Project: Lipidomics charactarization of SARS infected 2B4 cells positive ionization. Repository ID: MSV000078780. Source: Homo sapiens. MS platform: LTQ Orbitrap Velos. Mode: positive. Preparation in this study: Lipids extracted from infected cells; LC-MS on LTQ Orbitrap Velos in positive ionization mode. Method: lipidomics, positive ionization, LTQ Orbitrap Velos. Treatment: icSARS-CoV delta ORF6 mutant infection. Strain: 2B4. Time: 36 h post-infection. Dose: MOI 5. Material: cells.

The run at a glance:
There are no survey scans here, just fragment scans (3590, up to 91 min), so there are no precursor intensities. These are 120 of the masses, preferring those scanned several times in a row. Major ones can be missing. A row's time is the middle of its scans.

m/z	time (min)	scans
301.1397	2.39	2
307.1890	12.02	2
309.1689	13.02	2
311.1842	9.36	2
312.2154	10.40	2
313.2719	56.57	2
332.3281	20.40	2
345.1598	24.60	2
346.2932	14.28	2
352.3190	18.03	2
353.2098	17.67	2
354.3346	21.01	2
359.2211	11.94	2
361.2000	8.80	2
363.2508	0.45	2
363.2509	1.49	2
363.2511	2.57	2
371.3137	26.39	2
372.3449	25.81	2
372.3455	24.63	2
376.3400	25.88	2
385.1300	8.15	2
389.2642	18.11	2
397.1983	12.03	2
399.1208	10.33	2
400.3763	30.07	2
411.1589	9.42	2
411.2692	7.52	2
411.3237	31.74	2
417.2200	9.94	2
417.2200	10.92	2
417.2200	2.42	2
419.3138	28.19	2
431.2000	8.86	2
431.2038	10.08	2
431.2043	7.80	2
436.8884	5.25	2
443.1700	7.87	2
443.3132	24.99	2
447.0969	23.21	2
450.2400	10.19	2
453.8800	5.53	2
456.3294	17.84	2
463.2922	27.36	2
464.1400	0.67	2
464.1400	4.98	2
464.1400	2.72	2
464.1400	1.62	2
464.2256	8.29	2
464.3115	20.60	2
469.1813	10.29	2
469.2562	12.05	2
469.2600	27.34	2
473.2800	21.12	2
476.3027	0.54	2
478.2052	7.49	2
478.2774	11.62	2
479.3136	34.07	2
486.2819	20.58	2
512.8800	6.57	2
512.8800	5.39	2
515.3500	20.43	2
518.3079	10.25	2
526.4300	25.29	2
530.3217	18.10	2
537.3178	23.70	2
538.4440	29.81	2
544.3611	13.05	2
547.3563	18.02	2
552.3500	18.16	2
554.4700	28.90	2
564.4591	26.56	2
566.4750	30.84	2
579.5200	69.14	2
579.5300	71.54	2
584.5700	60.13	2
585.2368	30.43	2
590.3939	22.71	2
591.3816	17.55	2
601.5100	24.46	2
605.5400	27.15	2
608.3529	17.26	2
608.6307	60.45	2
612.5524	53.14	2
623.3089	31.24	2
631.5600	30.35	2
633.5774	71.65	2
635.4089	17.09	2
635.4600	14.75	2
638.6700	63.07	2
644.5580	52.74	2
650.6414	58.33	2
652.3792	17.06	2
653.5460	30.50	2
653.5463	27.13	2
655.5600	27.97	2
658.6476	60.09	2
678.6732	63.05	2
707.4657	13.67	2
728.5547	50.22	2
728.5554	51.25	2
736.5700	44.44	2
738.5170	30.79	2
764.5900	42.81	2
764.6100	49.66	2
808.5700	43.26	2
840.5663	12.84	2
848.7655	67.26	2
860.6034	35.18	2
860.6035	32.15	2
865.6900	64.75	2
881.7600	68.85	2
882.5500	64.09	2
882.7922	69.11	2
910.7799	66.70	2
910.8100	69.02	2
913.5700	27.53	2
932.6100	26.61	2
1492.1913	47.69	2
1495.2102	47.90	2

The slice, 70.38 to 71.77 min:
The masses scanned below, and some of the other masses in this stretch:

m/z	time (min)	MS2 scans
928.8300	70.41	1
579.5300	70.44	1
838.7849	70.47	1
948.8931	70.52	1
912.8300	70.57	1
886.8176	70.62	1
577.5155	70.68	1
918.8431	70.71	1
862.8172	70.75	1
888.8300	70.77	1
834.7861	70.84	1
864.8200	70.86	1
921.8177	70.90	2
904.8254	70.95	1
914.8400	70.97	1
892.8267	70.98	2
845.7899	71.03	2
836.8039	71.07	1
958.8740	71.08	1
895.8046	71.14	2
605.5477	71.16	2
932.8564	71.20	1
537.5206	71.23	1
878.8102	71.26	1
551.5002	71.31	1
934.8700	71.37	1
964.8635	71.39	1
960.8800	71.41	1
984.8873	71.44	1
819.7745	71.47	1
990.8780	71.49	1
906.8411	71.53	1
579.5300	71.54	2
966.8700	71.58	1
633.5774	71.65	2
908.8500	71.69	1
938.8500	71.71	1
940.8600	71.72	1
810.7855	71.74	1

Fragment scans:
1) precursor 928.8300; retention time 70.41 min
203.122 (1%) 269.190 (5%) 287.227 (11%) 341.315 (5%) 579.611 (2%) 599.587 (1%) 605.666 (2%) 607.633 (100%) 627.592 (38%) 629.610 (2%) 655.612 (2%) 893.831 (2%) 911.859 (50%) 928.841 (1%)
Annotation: Tentative composition C59H110NO6+. This scan alone may not settle the call.

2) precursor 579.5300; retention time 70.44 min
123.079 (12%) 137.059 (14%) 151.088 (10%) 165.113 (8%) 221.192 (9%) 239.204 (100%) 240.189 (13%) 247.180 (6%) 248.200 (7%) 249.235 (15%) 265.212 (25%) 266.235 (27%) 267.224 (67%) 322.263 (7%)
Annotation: Tentative composition C37H71O4+. This scan alone may not settle the call.

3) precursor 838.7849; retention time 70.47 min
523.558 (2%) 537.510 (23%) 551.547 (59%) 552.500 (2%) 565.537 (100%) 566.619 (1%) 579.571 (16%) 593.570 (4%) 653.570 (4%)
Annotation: Tentative composition C52H104NO6+. This scan alone may not settle the call.

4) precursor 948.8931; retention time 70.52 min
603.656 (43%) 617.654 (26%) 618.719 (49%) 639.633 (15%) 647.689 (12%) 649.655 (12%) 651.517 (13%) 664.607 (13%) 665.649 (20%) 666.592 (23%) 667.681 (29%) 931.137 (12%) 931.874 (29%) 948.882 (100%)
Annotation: Composition C60H118NO6+; not identified further. This scan alone may not settle the call.

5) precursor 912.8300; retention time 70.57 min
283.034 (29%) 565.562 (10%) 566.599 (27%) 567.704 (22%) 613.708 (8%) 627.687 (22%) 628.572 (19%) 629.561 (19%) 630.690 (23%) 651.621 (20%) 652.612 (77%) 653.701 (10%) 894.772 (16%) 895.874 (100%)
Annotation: Tentative composition C59H110NO5+. This scan alone may not settle the call.

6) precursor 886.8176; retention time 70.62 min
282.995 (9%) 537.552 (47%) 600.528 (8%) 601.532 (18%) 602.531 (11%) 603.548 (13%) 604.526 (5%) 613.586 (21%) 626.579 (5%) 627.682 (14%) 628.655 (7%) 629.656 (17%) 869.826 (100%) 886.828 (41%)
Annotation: Tentative composition C57H108NO5+. This scan alone may not settle the call.

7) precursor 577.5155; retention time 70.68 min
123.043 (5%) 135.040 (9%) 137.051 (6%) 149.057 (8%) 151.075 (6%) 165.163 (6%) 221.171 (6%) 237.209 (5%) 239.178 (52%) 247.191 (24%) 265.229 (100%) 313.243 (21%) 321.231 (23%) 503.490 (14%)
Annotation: Tentative composition C37H69O4+. This scan alone may not settle the call.

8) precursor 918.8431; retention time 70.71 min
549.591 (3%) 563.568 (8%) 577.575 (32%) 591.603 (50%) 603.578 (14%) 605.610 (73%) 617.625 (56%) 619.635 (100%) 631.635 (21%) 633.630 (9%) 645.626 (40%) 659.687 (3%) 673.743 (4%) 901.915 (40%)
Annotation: Tentative composition C58H112NO6+. Likely class: Glycerolipids.
Peaks:
591.603 = C40H79O2+
619.635 = C42H83O2+
631.635 = C43H83O2+

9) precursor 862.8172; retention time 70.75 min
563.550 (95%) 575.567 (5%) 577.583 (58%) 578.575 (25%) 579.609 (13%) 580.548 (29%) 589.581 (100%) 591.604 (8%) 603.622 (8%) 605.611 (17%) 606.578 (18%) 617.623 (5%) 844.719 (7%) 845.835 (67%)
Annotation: Composition C55H108NO5+; not identified further. This scan alone may not settle the call.

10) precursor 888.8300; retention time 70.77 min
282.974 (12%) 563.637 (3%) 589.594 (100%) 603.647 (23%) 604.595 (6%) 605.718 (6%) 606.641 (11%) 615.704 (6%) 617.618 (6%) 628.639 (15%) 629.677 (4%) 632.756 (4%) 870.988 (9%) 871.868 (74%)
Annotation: Tentative composition C57H110NO5+. This scan alone may not settle the call.

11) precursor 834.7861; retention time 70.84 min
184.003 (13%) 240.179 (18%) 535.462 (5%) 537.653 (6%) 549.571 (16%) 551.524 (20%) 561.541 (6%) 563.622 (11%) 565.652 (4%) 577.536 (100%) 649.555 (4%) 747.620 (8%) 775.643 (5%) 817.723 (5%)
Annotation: Tentative composition C53H104NO5+. This scan alone may not settle the call. Much of the strong signal is not assigned to this ion.

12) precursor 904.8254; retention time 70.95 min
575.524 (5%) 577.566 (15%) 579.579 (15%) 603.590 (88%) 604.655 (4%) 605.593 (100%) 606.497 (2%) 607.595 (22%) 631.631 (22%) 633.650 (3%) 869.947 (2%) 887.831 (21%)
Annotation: Tentative composition C57H110NO6+. This scan alone may not settle the call.

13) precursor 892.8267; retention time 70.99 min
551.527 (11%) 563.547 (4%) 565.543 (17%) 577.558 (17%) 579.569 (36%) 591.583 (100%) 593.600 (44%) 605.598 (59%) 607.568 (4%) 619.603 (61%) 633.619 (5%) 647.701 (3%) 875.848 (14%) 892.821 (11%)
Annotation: Composition C56H110NO6+; not identified further. This scan alone may not settle the call.

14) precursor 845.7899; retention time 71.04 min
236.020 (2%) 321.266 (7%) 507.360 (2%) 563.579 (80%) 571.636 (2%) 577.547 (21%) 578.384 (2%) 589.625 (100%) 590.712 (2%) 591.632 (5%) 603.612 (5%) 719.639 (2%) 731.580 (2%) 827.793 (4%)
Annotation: Tentative composition C55H105O5+.

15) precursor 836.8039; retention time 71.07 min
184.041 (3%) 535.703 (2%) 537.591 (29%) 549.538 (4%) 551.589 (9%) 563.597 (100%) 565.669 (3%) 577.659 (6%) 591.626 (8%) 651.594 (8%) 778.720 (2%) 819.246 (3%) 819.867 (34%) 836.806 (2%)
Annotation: Tentative composition C53H106NO5+. This scan alone may not settle the call.

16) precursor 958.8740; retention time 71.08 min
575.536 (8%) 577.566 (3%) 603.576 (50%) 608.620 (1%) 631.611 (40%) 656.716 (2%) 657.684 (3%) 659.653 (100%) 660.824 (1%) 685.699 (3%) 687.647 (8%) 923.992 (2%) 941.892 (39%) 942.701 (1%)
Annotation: Tentative composition C61H116NO6+. This scan alone may not settle the call.

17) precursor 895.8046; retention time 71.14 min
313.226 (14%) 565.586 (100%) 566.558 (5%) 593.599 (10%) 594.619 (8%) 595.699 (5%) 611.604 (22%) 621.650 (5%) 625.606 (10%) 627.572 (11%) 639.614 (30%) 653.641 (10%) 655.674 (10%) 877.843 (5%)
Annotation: Composition C59H107O5+; not identified further. This scan alone may not settle the call. Much of the strong signal is not assigned to this ion.

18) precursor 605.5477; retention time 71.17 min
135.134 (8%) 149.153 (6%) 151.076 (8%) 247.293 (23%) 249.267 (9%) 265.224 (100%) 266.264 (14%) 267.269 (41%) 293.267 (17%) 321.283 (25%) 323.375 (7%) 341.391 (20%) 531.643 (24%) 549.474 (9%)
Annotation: Composition C39H73O4+; not identified further. This scan alone may not settle the call.

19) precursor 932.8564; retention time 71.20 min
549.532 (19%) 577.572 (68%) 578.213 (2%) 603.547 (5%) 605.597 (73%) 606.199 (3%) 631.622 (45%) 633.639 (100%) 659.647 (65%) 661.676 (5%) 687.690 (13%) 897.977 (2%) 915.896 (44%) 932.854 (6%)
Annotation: Composition C59H114NO6+; not identified further. This scan alone may not settle the call.

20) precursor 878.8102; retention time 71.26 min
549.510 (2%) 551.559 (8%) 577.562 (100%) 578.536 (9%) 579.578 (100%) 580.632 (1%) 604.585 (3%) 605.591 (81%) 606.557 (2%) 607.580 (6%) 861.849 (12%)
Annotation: Composition C55H108NO6+; not identified further. This scan alone may not settle the call.

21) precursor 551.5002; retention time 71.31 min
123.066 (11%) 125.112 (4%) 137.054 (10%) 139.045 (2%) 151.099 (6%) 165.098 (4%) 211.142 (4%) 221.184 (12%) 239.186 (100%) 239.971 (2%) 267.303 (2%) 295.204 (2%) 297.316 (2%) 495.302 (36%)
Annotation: Composition C35H67O4+; not identified further. This scan alone may not settle the call.

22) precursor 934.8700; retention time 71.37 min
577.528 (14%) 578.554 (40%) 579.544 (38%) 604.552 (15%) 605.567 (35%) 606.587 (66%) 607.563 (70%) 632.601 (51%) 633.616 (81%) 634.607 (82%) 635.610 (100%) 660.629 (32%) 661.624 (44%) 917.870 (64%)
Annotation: Tentative composition C59H116NO6+. This scan alone may not settle the call.

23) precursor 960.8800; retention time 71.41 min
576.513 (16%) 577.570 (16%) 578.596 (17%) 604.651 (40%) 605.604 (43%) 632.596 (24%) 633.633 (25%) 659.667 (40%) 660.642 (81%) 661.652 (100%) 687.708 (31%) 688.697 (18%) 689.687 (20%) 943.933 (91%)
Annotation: Tentative composition C61H116NO6+. The selected precursor is its M+2 isotope peak.

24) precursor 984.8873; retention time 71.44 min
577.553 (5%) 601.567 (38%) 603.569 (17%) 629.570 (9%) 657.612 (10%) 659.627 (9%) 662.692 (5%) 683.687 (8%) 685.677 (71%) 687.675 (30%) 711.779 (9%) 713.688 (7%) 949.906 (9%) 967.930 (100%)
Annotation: Tentative composition C63H118NO6+. This scan alone may not settle the call.

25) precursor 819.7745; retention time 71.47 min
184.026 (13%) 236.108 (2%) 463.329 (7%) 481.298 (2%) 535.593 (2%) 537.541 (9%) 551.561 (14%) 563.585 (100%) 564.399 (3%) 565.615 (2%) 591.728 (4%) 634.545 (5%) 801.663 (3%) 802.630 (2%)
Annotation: Composition C53H103O5+; not identified further. This scan alone may not settle the call. Much of the strong signal is not assigned to this ion.

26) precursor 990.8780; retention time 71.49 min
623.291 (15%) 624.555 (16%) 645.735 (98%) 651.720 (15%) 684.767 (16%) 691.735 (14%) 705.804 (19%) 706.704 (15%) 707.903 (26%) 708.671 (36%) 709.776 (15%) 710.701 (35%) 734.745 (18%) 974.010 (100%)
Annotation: Tentative composition C65H116NO5+. This ion alone may not settle the call.

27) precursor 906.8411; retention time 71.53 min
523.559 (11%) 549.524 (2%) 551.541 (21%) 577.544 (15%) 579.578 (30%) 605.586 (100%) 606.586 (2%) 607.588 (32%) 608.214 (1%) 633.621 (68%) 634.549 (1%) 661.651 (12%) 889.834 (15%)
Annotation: Tentative composition C57H112NO6+. This scan alone may not settle the call.

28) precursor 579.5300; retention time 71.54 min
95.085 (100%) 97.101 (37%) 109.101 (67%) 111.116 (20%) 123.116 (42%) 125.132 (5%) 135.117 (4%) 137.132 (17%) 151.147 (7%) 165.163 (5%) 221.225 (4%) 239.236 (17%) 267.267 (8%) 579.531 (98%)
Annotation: Tentative composition C37H71O4+.
Peaks:
95.085 = C7H11+
97.101 = C7H13+
109.101 = C8H13+
111.116 = C8H15+
123.116 = C9H15+
125.132 = C9H17+
137.132 = C10H17+
151.147 = C11H19+
165.163 = C12H21+
239.236 = C16H31O+
267.267 = C18H35O+
579.531 = C37H71O4+ precursor

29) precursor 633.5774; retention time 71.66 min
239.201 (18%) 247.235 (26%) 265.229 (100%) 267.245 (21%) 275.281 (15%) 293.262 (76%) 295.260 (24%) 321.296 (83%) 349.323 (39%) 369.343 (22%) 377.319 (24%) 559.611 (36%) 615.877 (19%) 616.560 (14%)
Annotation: Tentative composition C41H77O4+. This scan alone may not settle the call.

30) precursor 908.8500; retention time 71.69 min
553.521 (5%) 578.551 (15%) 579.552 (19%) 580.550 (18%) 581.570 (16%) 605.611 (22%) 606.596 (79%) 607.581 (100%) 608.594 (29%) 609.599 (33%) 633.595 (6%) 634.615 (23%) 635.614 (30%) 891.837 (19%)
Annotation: Tentative composition C57H112NO6+. The selected precursor is its M+2 isotope peak.

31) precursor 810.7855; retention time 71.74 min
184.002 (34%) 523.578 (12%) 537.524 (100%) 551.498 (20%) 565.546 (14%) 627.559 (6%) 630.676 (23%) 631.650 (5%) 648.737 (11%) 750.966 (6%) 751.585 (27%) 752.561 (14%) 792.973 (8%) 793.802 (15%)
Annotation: Ion C51H104NO5+, likely [M+NH4]+ of C51H100O5; structure open.

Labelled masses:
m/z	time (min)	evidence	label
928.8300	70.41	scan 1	tentatively C59H110NO6+
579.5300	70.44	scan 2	tentatively C37H71O4+
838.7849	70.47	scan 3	tentatively C52H104NO6+
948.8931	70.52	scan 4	probably C60H118NO6+
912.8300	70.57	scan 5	tentatively C59H110NO5+
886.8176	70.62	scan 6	tentatively C57H108NO5+
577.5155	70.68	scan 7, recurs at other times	tentatively C37H69O4+ (perhaps background, or a peak's tail)
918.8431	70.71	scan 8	tentatively C58H112NO6+
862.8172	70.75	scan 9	probably C55H108NO5+
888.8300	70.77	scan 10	tentatively C57H110NO5+
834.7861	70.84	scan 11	tentatively C53H104NO5+ (the spectrum may be mixed)
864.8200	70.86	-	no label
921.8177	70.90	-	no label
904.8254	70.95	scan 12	tentatively C57H110NO6+
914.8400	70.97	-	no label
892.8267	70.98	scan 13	probably C56H110NO6+
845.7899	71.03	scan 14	tentatively C55H105O5+
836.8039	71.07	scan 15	tentatively C53H106NO5+
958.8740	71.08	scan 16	tentatively C61H116NO6+
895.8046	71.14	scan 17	probably C59H107O5+ (the spectrum may be mixed)
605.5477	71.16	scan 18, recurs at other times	probably C39H73O4+ (perhaps background, or a peak's tail)
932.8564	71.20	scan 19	probably C59H114NO6+
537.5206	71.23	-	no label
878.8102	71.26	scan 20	probably C55H108NO6+
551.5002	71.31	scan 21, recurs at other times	probably C35H67O4+ (perhaps background, or a peak's tail)
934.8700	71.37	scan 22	tentatively C59H116NO6+
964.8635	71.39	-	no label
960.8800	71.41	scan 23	perhaps an isotope peak of C61H116NO6+
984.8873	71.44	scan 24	tentatively C63H118NO6+
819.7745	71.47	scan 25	probably C53H103O5+ (the spectrum may be mixed)
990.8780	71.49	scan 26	tentatively C65H116NO5+
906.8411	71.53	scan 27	tentatively C57H112NO6+
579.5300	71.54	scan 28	tentatively C37H71O4+
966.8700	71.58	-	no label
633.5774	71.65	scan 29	tentatively C41H77O4+
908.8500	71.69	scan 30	perhaps an isotope peak of C57H112NO6+
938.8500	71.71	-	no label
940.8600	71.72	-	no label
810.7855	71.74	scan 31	probably C51H100O5 [M+NH4]+